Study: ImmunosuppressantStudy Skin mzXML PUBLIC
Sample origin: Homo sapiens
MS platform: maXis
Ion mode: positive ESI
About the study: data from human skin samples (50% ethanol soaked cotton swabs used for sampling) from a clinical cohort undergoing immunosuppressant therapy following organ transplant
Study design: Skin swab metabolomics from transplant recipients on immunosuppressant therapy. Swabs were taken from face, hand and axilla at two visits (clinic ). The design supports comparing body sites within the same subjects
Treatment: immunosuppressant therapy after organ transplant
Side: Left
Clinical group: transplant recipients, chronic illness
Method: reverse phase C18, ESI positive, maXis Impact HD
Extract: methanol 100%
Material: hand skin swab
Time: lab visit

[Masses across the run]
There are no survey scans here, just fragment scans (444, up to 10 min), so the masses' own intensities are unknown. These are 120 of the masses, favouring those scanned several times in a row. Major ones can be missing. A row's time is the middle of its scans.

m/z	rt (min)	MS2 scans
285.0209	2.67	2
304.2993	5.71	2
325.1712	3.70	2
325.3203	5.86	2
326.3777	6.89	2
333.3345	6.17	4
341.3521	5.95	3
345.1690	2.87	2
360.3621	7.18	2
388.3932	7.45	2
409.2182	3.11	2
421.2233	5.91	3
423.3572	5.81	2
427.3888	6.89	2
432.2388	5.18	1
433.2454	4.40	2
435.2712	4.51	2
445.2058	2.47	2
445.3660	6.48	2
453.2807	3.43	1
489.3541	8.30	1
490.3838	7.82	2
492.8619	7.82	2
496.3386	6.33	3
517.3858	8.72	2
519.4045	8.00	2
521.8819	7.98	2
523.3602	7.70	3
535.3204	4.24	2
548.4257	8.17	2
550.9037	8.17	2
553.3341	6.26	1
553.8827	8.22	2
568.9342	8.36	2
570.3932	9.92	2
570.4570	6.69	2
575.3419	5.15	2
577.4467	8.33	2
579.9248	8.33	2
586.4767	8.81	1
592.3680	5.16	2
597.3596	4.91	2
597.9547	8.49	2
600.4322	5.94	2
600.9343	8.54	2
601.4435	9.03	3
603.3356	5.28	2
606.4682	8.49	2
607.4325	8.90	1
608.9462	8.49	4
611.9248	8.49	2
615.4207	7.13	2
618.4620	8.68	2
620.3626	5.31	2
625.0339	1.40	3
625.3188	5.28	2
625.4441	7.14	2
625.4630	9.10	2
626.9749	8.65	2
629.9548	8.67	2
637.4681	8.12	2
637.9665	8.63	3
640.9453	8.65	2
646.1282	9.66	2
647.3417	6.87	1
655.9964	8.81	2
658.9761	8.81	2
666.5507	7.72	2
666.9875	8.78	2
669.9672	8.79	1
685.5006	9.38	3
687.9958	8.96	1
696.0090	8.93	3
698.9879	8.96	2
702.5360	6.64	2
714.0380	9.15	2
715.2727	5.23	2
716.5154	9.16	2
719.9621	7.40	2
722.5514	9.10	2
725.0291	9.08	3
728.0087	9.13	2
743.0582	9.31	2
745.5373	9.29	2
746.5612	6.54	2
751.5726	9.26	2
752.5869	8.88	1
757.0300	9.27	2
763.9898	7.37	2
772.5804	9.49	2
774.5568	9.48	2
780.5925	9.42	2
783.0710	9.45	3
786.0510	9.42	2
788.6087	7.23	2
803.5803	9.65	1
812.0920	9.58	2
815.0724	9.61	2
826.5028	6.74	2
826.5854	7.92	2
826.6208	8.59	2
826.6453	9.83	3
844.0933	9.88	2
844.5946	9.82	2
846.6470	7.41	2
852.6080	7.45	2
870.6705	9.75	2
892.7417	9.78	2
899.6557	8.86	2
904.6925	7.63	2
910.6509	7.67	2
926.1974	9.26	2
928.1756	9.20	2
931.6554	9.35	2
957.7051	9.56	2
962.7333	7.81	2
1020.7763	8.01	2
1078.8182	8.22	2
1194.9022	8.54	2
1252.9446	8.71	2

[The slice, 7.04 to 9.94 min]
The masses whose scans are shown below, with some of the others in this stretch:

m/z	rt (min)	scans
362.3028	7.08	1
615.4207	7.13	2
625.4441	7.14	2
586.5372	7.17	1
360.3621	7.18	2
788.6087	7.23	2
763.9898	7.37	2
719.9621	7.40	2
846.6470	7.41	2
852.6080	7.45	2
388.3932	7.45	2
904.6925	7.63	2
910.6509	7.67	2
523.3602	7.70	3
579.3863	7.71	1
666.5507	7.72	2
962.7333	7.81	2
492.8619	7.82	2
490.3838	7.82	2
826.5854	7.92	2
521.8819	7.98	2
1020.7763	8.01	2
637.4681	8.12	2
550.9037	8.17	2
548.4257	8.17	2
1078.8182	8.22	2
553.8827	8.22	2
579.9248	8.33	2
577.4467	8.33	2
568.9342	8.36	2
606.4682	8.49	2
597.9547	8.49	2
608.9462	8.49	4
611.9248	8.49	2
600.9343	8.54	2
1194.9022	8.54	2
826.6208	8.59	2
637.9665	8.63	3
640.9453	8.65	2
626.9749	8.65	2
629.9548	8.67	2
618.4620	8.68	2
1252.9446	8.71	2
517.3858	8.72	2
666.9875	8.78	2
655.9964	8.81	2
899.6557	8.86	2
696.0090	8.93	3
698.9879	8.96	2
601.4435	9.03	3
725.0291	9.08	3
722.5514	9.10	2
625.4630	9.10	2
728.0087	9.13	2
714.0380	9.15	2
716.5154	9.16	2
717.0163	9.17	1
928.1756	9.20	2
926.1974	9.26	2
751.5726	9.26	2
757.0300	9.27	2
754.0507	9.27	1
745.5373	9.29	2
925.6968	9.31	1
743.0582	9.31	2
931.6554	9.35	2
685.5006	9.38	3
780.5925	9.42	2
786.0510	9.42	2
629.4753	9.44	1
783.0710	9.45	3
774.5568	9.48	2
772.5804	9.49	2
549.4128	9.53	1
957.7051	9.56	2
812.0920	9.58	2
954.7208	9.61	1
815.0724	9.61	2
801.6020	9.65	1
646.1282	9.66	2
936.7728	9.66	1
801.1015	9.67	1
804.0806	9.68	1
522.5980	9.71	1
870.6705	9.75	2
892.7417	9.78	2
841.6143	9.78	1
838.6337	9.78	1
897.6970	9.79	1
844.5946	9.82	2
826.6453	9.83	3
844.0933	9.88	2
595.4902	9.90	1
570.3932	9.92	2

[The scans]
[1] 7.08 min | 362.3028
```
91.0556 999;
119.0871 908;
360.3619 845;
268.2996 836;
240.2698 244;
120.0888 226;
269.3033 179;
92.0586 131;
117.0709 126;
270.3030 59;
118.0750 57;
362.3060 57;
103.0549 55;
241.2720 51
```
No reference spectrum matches. Formula: undetermined. Small ions: 117.0709 C9H9+, 103.0549 C8H7+.

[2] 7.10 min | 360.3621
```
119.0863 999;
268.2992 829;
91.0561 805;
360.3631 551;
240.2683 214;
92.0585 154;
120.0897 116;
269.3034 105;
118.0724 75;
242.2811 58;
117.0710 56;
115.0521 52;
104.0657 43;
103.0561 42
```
[M]+ of C25H46N; probably Cetalkonium, CCCCCCCCCCCCCCCC[N+](C)(C)Cc1ccccc1 or a near isomer. Likely class: Benzene and substituted derivatives. This scan alone may not settle the call.
Annotated peaks: 360.3631 C25H46N+ (precursor); 268.2992 C18H38N+ (loss of C7H8); 240.2683 C16H34N+; 119.0863 C9H11+; 117.0710 C9H9+

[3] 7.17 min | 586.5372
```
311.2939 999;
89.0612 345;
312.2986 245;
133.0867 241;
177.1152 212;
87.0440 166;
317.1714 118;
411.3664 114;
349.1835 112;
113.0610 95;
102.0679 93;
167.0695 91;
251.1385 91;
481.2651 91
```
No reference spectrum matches. Formula: undetermined. Small ions: 133.0867 C6H13O3+, 87.0440 C4H7O2+. Commonly read as 133.0867 (polyethylene glycol unit), though other structures fit.

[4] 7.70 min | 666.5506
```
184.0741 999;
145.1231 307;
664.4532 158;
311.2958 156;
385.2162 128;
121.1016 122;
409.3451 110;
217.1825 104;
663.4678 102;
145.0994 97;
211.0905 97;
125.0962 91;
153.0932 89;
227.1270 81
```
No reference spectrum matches. Formula: undetermined. Small ions: 145.1231 C8H17O2+, 121.1016 C9H13+.

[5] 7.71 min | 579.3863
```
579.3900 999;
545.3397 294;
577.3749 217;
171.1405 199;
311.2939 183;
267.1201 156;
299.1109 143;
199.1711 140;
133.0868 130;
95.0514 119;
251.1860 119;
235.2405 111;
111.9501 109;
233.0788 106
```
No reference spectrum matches. Formula: undetermined. Small ions: 133.0868 C6H13O3+. Commonly read as 133.0868 (polyethylene glycol unit), though other structures fit.

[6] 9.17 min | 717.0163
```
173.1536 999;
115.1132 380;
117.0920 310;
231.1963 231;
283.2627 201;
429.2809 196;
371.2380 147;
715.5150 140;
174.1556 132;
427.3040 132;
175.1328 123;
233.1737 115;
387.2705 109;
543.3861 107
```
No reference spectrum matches. Formula: undetermined. Small ions: 117.0920 C6H13O2+.

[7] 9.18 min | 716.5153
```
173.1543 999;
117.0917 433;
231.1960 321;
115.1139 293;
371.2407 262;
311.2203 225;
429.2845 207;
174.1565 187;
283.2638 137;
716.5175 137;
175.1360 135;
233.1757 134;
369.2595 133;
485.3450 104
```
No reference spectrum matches. Formula: undetermined. Small ions: 173.1543 C10H21O2+, 117.0917 C6H13O2+.

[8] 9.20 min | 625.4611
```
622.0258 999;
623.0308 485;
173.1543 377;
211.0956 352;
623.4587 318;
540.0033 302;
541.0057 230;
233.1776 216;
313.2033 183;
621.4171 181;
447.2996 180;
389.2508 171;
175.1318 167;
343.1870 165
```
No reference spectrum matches. Formula: undetermined. Small ions: 173.1543 C10H21O2+.

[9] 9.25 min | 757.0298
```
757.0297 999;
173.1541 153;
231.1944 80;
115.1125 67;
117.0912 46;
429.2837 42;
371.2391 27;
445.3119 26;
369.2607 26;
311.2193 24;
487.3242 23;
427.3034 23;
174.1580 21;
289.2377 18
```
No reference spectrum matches. Formula: undetermined. Small ions: 173.1541 C10H21O2+, 115.1125 C7H15O+.

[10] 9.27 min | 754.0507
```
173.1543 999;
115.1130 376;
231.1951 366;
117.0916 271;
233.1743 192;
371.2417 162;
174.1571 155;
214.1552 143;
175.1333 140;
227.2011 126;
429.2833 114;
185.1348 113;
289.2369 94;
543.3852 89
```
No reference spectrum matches. Formula: undetermined. Small ions: 173.1543 C10H21O2+, 117.0916 C6H13O2+.

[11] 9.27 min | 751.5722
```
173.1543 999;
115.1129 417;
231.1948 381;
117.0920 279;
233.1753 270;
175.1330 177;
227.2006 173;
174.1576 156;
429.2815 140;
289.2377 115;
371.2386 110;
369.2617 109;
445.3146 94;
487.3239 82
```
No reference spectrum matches. Formula: undetermined. Small ions: 173.1543 C10H21O2+, 117.0920 C6H13O2+.

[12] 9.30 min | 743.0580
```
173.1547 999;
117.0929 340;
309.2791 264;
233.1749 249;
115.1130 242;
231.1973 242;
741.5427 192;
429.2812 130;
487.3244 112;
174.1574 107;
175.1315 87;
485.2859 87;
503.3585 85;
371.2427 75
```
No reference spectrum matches. Formula: undetermined. Small ions: 173.1547 C10H21O2+.

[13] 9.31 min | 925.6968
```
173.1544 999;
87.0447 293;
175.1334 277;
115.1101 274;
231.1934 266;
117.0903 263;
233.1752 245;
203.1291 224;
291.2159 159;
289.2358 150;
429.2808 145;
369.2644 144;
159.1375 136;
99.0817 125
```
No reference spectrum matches. Formula: undetermined. Small ions: 173.1544 C10H21O2+, 87.0447 C4H7O2+.

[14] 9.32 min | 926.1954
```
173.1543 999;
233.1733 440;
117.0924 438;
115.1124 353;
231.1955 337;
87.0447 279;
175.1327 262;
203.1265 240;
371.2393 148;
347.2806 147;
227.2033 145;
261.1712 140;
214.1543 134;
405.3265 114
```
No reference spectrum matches. Formula: undetermined. Small ions: 173.1543 C10H21O2+, 115.1124 C7H15O+, 87.0447 C4H7O2+.

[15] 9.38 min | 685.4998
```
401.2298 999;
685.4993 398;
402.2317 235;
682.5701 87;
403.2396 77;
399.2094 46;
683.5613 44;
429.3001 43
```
Ion formula probably C40H70NaO7+.
Annotated peaks: 685.4993 C40H70NaO7+ (precursor); 401.2298 C22H34NaO5+

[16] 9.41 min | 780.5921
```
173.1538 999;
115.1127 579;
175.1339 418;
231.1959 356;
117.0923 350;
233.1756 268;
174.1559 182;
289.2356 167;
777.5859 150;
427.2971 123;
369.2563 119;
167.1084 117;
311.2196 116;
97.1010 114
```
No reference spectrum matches. Formula: undetermined. Small ions: 115.1127 C7H15O+, 97.1010 C7H13+.

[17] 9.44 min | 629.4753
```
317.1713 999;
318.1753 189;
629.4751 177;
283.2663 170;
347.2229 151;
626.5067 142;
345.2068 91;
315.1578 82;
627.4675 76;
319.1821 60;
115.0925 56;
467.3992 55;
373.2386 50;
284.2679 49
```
Ion formula probably C37H66NaO6+. Another ion of the same compound would help confirm this.
Annotated peaks: 629.4751 C37H66NaO6+ (precursor); 347.2229 C21H31O4+; 345.2068 C21H29O4+; 317.1713 C17H26NaO4+

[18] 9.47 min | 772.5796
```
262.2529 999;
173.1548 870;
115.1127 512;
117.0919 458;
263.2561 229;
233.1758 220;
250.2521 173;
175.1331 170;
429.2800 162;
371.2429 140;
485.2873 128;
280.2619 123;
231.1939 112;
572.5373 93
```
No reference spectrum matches. Formula: undetermined. Small ions: 173.1548 C10H21O2+, 117.0919 C6H13O2+, 115.1127 C7H15O+.

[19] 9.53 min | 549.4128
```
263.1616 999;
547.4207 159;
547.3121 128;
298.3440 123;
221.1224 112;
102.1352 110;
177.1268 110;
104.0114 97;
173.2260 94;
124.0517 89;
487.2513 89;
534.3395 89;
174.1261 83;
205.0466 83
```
Ion C31H58NaO6+, likely [M+Na]+ of C31H58O6; structure open. Likely class: Glycerolipids. This scan alone may not settle the call.
Annotated peaks: 263.1616 C14H24NaO3+; 177.1268 C12H17O+

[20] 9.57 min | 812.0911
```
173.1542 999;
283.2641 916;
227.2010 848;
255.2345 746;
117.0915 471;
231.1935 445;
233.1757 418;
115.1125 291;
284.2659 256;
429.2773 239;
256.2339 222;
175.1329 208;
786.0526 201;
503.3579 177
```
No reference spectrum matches. Formula: undetermined. Small ions: 173.1542 C10H21O2+, 117.0915 C6H13O2+, 115.1125 C7H15O+.

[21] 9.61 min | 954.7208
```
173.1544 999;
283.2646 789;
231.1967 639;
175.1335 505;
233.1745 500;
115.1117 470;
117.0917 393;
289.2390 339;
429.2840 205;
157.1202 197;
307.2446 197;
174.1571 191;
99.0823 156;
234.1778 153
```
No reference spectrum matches. Formula: undetermined. Small ions: 173.1544 C10H21O2+, 117.0917 C6H13O2+.

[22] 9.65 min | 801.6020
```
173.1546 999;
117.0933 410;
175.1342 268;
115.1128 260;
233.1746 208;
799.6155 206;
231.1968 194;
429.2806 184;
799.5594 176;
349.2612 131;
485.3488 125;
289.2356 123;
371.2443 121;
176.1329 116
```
Ion formula probably C52H81O6+.
Annotated peaks: 429.2806 C30H37O2+; 371.2443 C20H35O6+; 289.2356 C16H33O4+; 233.1746 C12H25O4+; 231.1968 C13H27O3+; 173.1546 C10H21O2+; 115.1128 C7H15O+

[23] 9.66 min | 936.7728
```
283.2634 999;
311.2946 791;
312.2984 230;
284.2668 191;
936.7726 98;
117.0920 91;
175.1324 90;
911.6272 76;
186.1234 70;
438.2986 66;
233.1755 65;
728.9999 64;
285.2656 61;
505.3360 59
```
[M+NH4]+ of C52H102O12; a weak lead is CCCCCCCCCCCCCCCCCC(=O)OCCOCCOCCOCCOCCOCCOCCOCCOCCOC(=O)CCCCCCCCCCCCCCC or something close to it. Likely class: Glycerolipids. This scan alone may not settle the call.
Annotated peaks: 936.7726 C52H106NO12+ (precursor); 505.3360 C26H49O9+; 438.2986 C28H40NO3+; 311.2946 C20H39O2+; 283.2634 C18H35O2+; 233.1755 C12H25O4+; 175.1324 C9H19O3+; 117.0920 C6H13O2+

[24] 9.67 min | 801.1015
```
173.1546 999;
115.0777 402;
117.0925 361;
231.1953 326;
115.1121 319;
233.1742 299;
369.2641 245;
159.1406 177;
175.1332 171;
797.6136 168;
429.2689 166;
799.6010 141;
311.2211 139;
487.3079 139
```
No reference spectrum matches. Formula: undetermined. Small ions: 173.1546 C10H21O2+, 115.1121 C7H15O+.

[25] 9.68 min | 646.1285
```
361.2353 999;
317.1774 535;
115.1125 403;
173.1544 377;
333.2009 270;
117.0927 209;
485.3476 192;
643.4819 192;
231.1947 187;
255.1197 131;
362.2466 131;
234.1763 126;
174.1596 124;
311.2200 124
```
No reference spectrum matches. Formula: undetermined. Small ions: 173.1544 C10H21O2+, 115.1125 C7H15O+.

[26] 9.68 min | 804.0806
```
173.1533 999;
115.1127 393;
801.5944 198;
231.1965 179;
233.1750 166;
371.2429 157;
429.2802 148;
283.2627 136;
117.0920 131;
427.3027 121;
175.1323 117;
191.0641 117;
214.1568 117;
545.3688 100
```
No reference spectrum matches. Formula: undetermined. Small ions: 117.0920 C6H13O2+, 115.1127 C7H15O+.

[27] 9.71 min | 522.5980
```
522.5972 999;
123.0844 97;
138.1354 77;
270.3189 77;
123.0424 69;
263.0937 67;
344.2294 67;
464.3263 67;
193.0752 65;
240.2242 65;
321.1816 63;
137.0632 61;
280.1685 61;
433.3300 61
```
Ion formula probably C36H76N+. This scan alone may not settle the call.

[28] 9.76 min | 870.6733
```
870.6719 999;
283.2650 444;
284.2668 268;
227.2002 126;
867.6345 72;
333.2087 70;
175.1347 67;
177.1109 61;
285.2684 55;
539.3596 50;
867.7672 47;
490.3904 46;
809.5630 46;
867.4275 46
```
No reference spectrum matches. Formula: undetermined.

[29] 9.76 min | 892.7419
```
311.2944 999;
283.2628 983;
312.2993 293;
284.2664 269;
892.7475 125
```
[M+NH4]+ of C50H98O11; probably CCCCCCCCCCCCCCCCCC(=O)OCCOCCOCCOCCOCCOCCOCCOCCOC(=O)CCCCCCCCCCCCCCC or a near isomer. Likely class: Glycerolipids.
Annotated peaks: 892.7475 C50H102NO11+ (precursor); 311.2944 C20H39O2+; 283.2628 C18H35O2+

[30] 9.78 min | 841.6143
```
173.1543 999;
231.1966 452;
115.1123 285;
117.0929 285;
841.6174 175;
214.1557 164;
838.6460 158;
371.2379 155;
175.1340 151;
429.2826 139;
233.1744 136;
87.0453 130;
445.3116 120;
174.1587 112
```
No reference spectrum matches. Formula: undetermined. Small ions: 173.1543 C10H21O2+, 115.1123 C7H15O+.

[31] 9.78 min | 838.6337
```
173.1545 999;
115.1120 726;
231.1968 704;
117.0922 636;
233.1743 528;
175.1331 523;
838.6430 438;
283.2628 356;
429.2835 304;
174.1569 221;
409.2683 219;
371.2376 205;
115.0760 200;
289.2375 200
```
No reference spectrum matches. Formula: undetermined. Small ions: 173.1545 C10H21O2+, 115.0760 C6H11O2+.

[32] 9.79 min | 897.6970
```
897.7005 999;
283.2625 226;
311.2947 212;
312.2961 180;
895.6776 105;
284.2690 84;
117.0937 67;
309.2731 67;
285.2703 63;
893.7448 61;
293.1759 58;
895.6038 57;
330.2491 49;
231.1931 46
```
Comes out with scan 29, and the two masses fit one molecule, C50H98O11, as [M+NH4]+ there and [M+Na]+ here. That would make the ion C50H98NaO11+.

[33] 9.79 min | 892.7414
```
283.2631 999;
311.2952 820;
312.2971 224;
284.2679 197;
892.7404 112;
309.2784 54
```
[M+NH4]+ of C50H98O11; probably CCCCCCCCCCCCCCCCCC(=O)OCCOCCOCCOCCOCCOCCOCCOCCOC(=O)CCCCCCCCCCCCCCC or a near isomer. Likely class: Glycerolipids.
Annotated peaks: 892.7404 C50H102NO11+ (precursor); 311.2952 C20H39O2+; 309.2784 C20H37O2+; 283.2631 C18H35O2+

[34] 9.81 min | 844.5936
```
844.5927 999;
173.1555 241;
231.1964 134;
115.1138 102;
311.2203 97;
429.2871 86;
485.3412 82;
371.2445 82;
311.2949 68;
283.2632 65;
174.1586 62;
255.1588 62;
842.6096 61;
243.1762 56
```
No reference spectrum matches. Formula: undetermined.

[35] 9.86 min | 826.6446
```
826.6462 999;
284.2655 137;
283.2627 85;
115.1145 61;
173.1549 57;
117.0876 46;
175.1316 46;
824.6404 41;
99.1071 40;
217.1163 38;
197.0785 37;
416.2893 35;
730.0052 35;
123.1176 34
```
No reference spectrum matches. Formula: undetermined. Small ions: 123.1176 C9H15+.

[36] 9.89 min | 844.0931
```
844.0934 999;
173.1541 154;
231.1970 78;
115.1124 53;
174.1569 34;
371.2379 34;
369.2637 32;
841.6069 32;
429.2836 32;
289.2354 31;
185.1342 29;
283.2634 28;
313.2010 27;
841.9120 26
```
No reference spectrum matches. Formula: undetermined. Small ions: 173.1541 C10H21O2+, 115.1124 C7H15O+.

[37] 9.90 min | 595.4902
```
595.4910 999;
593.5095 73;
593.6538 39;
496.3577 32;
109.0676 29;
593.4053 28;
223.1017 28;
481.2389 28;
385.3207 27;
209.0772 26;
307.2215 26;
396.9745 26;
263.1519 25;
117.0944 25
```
Ion formula probably C34H68NaO6+. Another ion of the same compound would help confirm this.

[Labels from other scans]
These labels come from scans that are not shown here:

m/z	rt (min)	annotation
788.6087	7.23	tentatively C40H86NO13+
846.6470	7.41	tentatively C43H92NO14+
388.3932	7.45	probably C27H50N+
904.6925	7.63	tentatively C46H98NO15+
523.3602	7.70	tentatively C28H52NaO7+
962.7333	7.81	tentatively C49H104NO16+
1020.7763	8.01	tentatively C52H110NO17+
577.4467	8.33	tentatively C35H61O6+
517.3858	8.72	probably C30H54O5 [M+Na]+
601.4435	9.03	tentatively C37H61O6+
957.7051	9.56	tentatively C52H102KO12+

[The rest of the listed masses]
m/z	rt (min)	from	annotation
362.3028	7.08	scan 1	unknown
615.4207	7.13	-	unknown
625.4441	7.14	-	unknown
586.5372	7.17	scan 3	unknown
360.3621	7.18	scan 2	likely Cetalkonium or an isomer, C25H46N [M]+, usually a lab contaminant
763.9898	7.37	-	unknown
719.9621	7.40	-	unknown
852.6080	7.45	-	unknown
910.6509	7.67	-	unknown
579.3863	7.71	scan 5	unknown
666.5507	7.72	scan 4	unknown
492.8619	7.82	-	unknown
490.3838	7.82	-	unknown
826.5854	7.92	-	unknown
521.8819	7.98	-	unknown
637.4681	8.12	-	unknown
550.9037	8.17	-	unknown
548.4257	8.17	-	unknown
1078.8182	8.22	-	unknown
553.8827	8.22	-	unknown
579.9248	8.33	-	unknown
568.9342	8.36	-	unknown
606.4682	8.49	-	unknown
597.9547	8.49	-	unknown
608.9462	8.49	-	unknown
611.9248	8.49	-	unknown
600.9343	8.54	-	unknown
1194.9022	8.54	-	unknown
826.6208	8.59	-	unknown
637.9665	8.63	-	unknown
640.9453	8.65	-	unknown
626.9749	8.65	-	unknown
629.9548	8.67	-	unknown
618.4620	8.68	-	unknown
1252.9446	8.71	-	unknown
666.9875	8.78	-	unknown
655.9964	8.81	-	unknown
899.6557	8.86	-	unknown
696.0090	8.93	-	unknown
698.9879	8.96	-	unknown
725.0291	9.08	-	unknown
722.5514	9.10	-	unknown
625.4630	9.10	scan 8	unknown
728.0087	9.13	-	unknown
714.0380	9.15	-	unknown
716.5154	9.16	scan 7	unknown
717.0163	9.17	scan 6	unknown
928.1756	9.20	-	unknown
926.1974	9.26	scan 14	unknown
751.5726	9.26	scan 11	unknown
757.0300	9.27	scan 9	unknown
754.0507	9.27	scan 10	unknown
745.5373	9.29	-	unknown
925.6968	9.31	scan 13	unknown
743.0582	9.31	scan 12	unknown
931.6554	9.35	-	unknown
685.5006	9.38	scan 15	tentatively C40H70NaO7+
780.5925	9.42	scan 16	unknown
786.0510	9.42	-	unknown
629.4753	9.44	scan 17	tentatively C37H66NaO6+
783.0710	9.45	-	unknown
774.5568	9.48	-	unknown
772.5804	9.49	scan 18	unknown
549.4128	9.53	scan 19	probably C31H58O6 [M+Na]+
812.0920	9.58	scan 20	unknown
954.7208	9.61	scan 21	unknown
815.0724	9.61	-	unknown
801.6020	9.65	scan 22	tentatively C52H81O6+
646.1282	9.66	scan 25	unknown
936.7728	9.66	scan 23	tentatively CCCCCCCCCCCCCCCCCC(=O)OCCOCCOCCOCCOCCOCCOCCOCCOCCOC(=O)CCCCCCCCCCCCCCC or an isomer, C52H102O12 [M+NH4]+, usually a lab contaminant
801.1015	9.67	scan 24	unknown
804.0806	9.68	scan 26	unknown
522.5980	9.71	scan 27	tentatively C36H76N+
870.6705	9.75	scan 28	unknown
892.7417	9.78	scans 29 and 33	likely CCCCCCCCCCCCCCCCCC(=O)OCCOCCOCCOCCOCCOCCOCCOCCOC(=O)CCCCCCCCCCCCCCC or an isomer, C50H98O11 [M+NH4]+, usually a lab contaminant
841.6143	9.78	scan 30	unknown
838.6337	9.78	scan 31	unknown
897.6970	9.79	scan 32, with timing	probably [M+Na]+ of the molecule that gives 892.7417 (C50H98O11), usually a lab contaminant
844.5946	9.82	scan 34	unknown
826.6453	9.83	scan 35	unknown
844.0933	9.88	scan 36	unknown
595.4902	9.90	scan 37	tentatively C34H68NaO6+
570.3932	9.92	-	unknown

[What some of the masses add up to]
- At 9.78 min, 2 masses probably come from one molecule, likely CCCCCCCCCCCCCCCCCC(=O)OCCOCCOCCOCCOCCOCCOCCOCCOC(=O)CCCCCCCCCCCCCCC or an isomer (C50H98O11), usually a lab contaminant: 892.7417 [M+NH4]+ and 897.6970 [M+Na]+.